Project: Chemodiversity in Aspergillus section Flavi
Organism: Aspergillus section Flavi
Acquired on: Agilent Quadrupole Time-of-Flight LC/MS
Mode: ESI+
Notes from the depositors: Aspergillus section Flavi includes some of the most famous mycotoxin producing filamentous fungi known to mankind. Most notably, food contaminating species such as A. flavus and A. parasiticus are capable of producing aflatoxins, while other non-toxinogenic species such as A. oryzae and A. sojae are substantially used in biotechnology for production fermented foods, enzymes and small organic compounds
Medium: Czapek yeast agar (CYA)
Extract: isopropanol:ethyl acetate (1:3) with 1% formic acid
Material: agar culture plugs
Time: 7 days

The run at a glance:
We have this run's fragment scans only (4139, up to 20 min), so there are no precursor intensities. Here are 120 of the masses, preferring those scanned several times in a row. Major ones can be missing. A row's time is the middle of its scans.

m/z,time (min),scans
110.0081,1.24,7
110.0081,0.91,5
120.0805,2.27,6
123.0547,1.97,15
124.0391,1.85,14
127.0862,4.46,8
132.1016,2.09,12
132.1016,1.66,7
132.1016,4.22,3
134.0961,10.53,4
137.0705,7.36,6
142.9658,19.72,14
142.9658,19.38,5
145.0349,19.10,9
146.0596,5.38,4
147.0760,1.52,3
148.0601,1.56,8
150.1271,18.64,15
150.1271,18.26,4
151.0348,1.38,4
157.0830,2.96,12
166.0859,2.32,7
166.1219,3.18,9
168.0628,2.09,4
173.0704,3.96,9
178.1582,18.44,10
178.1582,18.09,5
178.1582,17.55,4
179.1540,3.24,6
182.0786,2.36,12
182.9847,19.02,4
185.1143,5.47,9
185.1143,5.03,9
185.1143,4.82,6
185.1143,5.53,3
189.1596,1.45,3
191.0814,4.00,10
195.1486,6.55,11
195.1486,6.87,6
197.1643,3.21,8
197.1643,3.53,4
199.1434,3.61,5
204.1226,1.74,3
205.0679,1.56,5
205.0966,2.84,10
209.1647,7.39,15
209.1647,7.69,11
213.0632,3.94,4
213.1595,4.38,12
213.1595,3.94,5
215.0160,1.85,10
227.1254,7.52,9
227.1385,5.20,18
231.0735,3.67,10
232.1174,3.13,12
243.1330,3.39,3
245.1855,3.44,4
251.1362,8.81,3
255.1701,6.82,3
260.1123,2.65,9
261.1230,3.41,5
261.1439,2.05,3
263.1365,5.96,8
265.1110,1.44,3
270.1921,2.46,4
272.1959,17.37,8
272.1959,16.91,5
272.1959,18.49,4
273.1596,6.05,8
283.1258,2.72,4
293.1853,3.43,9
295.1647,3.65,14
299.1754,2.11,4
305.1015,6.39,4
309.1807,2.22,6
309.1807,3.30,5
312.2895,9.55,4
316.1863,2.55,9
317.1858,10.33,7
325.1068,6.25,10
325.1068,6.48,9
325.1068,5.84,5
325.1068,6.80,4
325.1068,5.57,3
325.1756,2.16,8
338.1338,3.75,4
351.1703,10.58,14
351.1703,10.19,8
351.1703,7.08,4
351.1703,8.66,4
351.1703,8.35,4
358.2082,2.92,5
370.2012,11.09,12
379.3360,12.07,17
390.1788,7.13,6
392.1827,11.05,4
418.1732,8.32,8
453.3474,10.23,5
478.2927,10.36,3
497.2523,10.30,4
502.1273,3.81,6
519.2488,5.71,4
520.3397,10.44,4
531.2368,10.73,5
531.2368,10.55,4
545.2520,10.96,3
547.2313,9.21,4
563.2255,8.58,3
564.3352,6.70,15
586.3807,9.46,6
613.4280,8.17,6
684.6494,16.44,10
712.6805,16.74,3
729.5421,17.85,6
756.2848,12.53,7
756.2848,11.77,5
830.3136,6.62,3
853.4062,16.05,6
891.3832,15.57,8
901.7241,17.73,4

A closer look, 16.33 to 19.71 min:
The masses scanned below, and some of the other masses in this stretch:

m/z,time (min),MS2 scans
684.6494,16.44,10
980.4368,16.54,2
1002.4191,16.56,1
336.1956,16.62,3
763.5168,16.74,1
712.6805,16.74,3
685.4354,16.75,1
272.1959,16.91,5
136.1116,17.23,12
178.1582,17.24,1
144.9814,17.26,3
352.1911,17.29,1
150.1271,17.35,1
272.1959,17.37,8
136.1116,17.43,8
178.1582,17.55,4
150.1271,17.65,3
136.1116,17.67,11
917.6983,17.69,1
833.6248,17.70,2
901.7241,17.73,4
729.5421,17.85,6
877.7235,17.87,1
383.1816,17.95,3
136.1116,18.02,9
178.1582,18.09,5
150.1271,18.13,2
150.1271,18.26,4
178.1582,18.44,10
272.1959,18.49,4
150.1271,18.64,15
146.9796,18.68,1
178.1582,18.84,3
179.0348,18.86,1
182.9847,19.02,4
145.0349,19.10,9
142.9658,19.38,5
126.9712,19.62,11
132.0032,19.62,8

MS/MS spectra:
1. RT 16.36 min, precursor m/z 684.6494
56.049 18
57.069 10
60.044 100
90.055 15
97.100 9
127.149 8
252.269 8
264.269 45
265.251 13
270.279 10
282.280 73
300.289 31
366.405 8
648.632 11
C42H86NO5+; most likely C42H85NO5 as [M+H]+. No structure assigned. Likely class: Sphingolipids.
Assigned peaks:
  300.289 C18H38NO2+
  270.279 C17H36NO+
  265.251 C18H33O+
  264.269 C18H34N+
  252.269 C17H34N+
  97.100 C7H13+
  90.055 C3H8NO2+
  60.044 C2H6NO+
  57.069 C4H9+
  56.049 C3H6N+

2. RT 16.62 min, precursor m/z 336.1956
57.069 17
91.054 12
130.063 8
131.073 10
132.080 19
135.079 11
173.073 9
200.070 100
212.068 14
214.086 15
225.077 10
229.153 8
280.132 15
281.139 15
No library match. Tentative formulas, best first: C22H26NO2+ 0.88. If right, neutral C22H25NO2, [M+H]+. Under C22H26NO2+: fragment formulas: 280.132 C18H18NO2+, 214.086 C13H12NO2+, 200.070 C12H10NO2+, 135.079 C9H11O+, 132.080 C9H10N+, 91.054 C7H7+, 57.069 C4H9+. Neutral losses: C4H8 to 280.132.

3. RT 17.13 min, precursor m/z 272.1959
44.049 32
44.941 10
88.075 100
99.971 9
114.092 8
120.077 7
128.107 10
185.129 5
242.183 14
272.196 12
C13H26N3O3+; most likely C13H25N3O3 as [M+H]+. No structure assigned. This scan alone may not settle the call.
Assigned peaks:
  272.196 precursor
  185.129 C9H17N2O2+
  128.107 C7H14NO+
  114.092 C6H12NO+
  88.075 C4H10NO+
  44.049 C2H6N+

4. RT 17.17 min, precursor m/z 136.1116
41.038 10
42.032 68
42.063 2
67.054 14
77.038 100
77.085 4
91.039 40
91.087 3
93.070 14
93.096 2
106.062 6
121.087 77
Composition C9H14N+; not identified further. Some main peaks are unassigned, so the spectrum may be mixed.

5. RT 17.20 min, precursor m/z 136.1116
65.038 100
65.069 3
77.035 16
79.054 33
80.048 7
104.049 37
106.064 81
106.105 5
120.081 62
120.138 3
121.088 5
Composition C9H14N+; not identified further. This scan alone may not settle the call.
Assigned peaks:
  120.081 C8H10N+
  106.064 C7H8N+
  80.048 C5H6N+
  79.054 C6H7+
  65.038 C5H5+

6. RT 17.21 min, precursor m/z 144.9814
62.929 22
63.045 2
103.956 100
Ion formula probably C2H7ClO3P+. This scan alone may not settle the call. Some main peaks are unassigned, so the spectrum may be mixed.

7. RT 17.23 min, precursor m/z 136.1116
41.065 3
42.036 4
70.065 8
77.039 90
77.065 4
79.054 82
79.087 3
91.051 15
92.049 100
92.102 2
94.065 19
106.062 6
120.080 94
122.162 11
Composition C9H14N+; not identified further. This scan alone may not settle the call.
Assigned peaks:
  120.080 C8H10N+
  94.065 C6H8N+
  92.049 C6H6N+
  79.054 C6H7+
  77.039 C6H5+
  70.065 C4H8N+

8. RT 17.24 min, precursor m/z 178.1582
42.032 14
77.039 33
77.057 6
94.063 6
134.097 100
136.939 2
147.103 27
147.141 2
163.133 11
C12H20N+; most likely C12H19N as [M+H]+. No structure assigned. This scan alone may not settle the call.
Assigned peaks:
  134.097 C9H12N+
  77.039 C6H5+

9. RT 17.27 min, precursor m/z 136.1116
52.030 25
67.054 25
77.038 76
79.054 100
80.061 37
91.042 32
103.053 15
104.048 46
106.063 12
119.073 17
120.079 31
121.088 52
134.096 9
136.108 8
Composition C9H14N+; not identified further.
Assigned peaks:
  121.088 C8H11N+•
  79.054 C6H7+
  77.038 C6H5+
  67.054 C5H7+

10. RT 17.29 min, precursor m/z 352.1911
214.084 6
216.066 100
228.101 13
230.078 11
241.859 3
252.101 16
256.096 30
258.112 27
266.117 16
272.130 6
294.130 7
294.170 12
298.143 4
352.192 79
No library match. Tentative formulas, best first: C22H26NO3+ 0.58. Under C22H26NO3+: fragments: 298.143 C18H20NO3+, 266.117 C17H16NO2+, 258.112 C15H16NO3+, 256.096 C15H14NO3+, 252.101 C16H14NO2+, 228.101 C14H14NO2+, 216.066 C12H10NO3+.

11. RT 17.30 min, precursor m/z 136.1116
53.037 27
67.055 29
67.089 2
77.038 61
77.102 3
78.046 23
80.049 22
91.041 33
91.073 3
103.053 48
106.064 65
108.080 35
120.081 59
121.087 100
Composition C9H14N+; not identified further.
Assigned peaks:
  120.081 C8H10N+
  108.080 C7H10N+
  106.064 C7H8N+
  80.049 C5H6N+
  78.046 C6H6+•
  77.038 C6H5+

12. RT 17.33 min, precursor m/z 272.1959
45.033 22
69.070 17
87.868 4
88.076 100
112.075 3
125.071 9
Ion formula probably C13H26N3O3+. This scan alone may not settle the call.
Assigned peaks:
  125.071 C6H9N2O+
  88.076 C4H10NO+
  69.070 C5H9+
  45.033 C2H5O+

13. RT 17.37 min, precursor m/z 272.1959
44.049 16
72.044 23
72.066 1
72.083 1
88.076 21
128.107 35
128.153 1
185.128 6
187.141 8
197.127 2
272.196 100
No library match. Tentative formulas, best first: C13H26N3O3+ 0.71. If right, neutral C13H25N3O3, [M+H]+. Under C13H26N3O3+: assigned ions: 185.128 C9H17N2O2+, 128.107 C7H14NO+, 88.076 C4H10NO+, 72.044 C3H6NO+, 44.049 C2H6N+.

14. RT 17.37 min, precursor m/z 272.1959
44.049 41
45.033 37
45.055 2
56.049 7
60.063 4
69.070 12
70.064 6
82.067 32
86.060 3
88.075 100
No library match. No confident formula. By mass alone: 88.075 C4H10NO+, 70.064 C4H8N+, 69.070 C5H9+, 45.033 C2H5O+.

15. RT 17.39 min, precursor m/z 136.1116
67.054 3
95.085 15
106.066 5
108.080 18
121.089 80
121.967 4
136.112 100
Composition C9H14N+; not identified further. This scan alone may not settle the call.
Assigned peaks:
  136.112 precursor
  121.089 C8H11N+•
  108.080 C7H10N+
  106.066 C7H8N+
  95.085 C7H11+
  67.054 C5H7+

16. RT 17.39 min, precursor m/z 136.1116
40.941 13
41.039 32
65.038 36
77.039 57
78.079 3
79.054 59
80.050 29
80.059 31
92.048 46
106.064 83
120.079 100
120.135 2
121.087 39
Composition C9H14N+; not identified further. This scan alone may not settle the call.
Assigned peaks:
  121.087 C8H11N+•
  106.064 C7H8N+
  92.048 C6H6N+
  80.050 C5H6N+
  79.054 C6H7+
  77.039 C6H5+
  65.038 C5H5+
  41.039 C3H5+

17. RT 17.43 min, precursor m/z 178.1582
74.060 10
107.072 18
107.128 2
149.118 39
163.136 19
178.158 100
Ion formula probably C12H20N+. This scan alone may not settle the call.

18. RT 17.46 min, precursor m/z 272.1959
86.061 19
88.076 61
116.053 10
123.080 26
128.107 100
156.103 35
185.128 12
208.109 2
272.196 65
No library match. No confident formula. By mass alone: 128.107 C7H14NO+, 123.080 C8H11O+, 88.076 C4H10NO+.

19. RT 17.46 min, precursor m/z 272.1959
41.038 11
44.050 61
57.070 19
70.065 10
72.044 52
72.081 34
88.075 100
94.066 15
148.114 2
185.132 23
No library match. Tentative formulas, best first: C13H26N3O3+ 0.75. If right, neutral C13H25N3O3, [M+H]+. Under C13H26N3O3+: peaks explained: 88.075 C4H10NO+, 72.081 C4H10N+, 72.044 C3H6NO+, 70.065 C4H8N+, 57.070 C4H9+, 44.050 C2H6N+, 41.038 C3H5+.

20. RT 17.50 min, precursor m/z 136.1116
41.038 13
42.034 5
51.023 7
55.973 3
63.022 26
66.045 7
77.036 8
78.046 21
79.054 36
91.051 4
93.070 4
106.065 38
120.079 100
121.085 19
Composition C9H14N+; not identified further.
Assigned peaks:
  106.065 C7H8N+
  93.070 C7H9+
  79.054 C6H7+
  78.046 C6H6+•
  63.022 C5H3+
  51.023 C4H3+
  42.034 C2H4N+
  41.038 C3H5+

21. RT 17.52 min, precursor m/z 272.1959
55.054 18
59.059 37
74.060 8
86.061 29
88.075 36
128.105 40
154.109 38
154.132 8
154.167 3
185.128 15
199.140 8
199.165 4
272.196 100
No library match. No confident formula. By mass alone: 74.060 C3H8NO+, 55.054 C4H7+.

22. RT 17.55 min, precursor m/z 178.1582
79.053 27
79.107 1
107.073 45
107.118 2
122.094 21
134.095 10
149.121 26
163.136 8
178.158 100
C12H20N+; most likely C12H19N as [M+H]+. No structure assigned.
Structure candidates for C12H19N [M+H]+, most likely first:
  N-tert-butyl-3,5-dimethylaniline, Cc1cc(C)cc(NC(C)(C)C)c1 (22%)
  something else (78%)
Assigned peaks:
  178.158 precursor
  163.136 C11H17N+•
  107.073 C7H9N+•
  79.053 C6H7+

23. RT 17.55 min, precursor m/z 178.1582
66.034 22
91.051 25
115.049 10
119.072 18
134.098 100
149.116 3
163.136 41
Composition C12H20N+; not identified further. This scan alone may not settle the call.

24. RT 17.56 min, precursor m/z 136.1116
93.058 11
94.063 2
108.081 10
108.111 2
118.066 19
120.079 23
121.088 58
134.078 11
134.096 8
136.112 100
Composition C9H14N+; not identified further. Likely class: Pyridines and derivatives. This scan alone may not settle the call.
Assigned peaks:
  136.112 precursor
  121.088 C8H11N+•
  108.081 C7H10N+
  93.058 C6H7N+•

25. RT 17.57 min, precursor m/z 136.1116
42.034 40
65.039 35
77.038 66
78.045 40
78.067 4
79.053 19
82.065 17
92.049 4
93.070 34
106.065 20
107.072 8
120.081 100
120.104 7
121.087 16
Composition C9H14N+; not identified further. This scan alone may not settle the call.
Assigned peaks:
  120.081 C8H10N+
  106.065 C7H8N+
  93.070 C7H9+
  82.065 C5H8N+
  79.053 C6H7+
  77.038 C6H5+
  65.039 C5H5+
  42.034 C2H4N+

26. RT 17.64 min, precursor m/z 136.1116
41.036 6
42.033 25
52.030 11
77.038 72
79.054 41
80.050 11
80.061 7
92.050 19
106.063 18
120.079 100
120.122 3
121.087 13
Composition C9H14N+; not identified further.
Assigned peaks:
  92.050 C6H6N+
  80.050 C5H6N+
  79.054 C6H7+
  77.038 C6H5+
  42.033 C2H4N+

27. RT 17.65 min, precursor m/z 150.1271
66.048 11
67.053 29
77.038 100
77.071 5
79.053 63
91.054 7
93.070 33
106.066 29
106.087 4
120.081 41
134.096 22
Composition C10H16N+; not identified further.
Assigned peaks:
  134.096 C9H12N+
  120.081 C8H10N+
  106.066 C7H8N+
  93.070 C7H9+
  91.054 C7H7+
  79.053 C6H7+
  77.038 C6H5+

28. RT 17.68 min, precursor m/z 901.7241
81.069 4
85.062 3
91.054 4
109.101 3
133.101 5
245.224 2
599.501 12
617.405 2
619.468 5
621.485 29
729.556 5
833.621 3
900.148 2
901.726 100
Ion formula probably C57H98NaO6+.
Assigned peaks:
  901.726 precursor
  619.468 C39H64NaO4+
  133.101 C10H13+
  109.101 C8H13+
  91.054 C7H7+
  81.069 C6H9+

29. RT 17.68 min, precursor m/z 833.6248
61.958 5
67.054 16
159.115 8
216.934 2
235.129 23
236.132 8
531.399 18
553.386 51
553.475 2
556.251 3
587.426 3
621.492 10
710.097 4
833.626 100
Ion formula probably C51H86NaO7+. This scan alone may not settle the call.
Structure candidates for C51H86O7 [M+Na]+, most likely first:
  CCC=CCC1C(O)CCC1CC(=O)OCC(COC(=O)CCCCCCCC=CCC=CCCCCC)OC(=O)CCCCCCCC=CCC=CCCCCC (16%)
  CCC=CCC1C(O)CCC1CC(=O)OC(COC(=O)CCCCCCCC=CCC=CCCCCC)COC(=O)CCCCCCCC=CCC=CCCCCC (6%)
  something else (78%)
Assigned peaks:
  833.626 precursor
  587.426 C34H60NaO6+
  531.399 C31H56NaO5+
  235.129 C12H20NaO3+
  67.054 C5H7+

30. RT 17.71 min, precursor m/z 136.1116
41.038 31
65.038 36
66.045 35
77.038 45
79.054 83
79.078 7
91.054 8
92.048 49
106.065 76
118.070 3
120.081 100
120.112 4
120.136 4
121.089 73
Composition C9H14N+; not identified further.
Assigned peaks:
  121.089 C8H11N+•
  120.081 C8H10N+
  106.065 C7H8N+
  92.048 C6H6N+
  91.054 C7H7+
  79.054 C6H7+
  77.038 C6H5+
  65.038 C5H5+
  41.038 C3H5+

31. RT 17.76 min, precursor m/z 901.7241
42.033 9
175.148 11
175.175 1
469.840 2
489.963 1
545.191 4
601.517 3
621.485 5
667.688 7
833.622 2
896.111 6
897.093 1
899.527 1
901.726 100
Ion formula probably C57H98NaO6+. This scan alone may not settle the call.

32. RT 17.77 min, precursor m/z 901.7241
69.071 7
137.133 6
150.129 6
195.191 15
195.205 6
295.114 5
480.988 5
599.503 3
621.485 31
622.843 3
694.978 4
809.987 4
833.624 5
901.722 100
Ion formula probably C57H98NaO6+.

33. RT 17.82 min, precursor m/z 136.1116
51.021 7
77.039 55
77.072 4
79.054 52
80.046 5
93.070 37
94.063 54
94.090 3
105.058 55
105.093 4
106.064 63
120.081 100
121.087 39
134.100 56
Composition C9H14N+; not identified further. This scan alone may not settle the call.
Assigned peaks:
  120.081 C8H10N+
  106.064 C7H8N+
  93.070 C7H9+
  79.054 C6H7+
  77.039 C6H5+

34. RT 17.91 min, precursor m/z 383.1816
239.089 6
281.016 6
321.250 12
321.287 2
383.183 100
Ion formula probably C21H28NaO5+.

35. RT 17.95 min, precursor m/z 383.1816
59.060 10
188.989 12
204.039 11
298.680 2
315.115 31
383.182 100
Ion formula probably C21H28NaO5+. This scan alone may not settle the call.

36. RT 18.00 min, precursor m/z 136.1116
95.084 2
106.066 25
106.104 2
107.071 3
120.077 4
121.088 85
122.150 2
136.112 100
Composition C9H14N+; not identified further. This scan alone may not settle the call.
Assigned peaks:
  136.112 precursor
  121.088 C8H11N+•
  106.066 C7H8N+

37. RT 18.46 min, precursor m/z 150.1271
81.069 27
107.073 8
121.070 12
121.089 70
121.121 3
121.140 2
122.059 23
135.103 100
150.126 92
Composition C10H16N+; not identified further.
Assigned peaks:
  150.126 precursor
  135.103 C9H13N+•
  121.089 C8H11N+•
  81.069 C6H9+

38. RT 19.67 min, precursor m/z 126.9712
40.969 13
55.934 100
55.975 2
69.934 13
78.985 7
Likely inorganic or metal-containing ion.

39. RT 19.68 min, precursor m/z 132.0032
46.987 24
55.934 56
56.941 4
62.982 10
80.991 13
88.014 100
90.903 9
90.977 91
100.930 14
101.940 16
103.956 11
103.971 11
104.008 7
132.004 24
Likely inorganic or metal-containing ion. This scan alone may not settle the call.

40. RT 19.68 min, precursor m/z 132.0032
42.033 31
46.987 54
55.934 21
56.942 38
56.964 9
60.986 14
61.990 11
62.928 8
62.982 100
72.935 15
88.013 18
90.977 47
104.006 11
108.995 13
Likely inorganic or metal-containing ion.

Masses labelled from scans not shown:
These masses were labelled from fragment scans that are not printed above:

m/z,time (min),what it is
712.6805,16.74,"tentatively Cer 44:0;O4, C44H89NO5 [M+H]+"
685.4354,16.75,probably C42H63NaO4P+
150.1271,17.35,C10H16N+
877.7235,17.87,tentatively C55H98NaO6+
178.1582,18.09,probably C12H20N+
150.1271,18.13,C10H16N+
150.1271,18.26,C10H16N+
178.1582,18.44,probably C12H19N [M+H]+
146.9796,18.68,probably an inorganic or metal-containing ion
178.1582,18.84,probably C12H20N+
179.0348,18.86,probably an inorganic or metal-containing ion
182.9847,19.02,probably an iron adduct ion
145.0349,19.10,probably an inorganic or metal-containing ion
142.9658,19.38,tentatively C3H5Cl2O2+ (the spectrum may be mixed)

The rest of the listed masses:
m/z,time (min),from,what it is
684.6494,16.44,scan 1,probably C42H85NO5 [M+H]+
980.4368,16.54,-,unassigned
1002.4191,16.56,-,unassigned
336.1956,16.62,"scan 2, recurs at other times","unassigned (perhaps background, or a peak's tail)"
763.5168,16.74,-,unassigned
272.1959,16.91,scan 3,probably C13H25N3O3 [M+H]+
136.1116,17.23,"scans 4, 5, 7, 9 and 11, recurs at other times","probably C9H14N+ (the spectrum may be mixed) (perhaps background, or a peak's tail)"
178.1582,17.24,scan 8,probably C12H19N [M+H]+
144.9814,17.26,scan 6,tentatively C2H7ClO3P+ (the spectrum may be mixed)
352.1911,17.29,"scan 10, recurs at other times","unassigned (perhaps background, or a peak's tail)"
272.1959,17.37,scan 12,tentatively C13H26N3O3+
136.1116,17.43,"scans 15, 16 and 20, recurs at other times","probably C9H14N+ (perhaps background, or a peak's tail)"
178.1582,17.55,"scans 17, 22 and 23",probably C12H19N [M+H]+
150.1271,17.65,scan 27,C10H16N+
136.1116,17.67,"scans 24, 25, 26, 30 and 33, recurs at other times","probably C9H14N+ (perhaps background, or a peak's tail)"
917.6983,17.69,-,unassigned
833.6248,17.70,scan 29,tentatively C51H86NaO7+
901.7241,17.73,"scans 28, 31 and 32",tentatively C57H98NaO6+
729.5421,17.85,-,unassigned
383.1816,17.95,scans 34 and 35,tentatively C21H28NaO5+
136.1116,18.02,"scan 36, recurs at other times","probably C9H14N+ (perhaps background, or a peak's tail)"
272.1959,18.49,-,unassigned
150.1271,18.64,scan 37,C10H16N+
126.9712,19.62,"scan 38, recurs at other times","probably an inorganic or metal-containing ion (perhaps background, or a peak's tail)"
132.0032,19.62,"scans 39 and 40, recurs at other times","probably an inorganic or metal-containing ion (perhaps background, or a peak's tail)"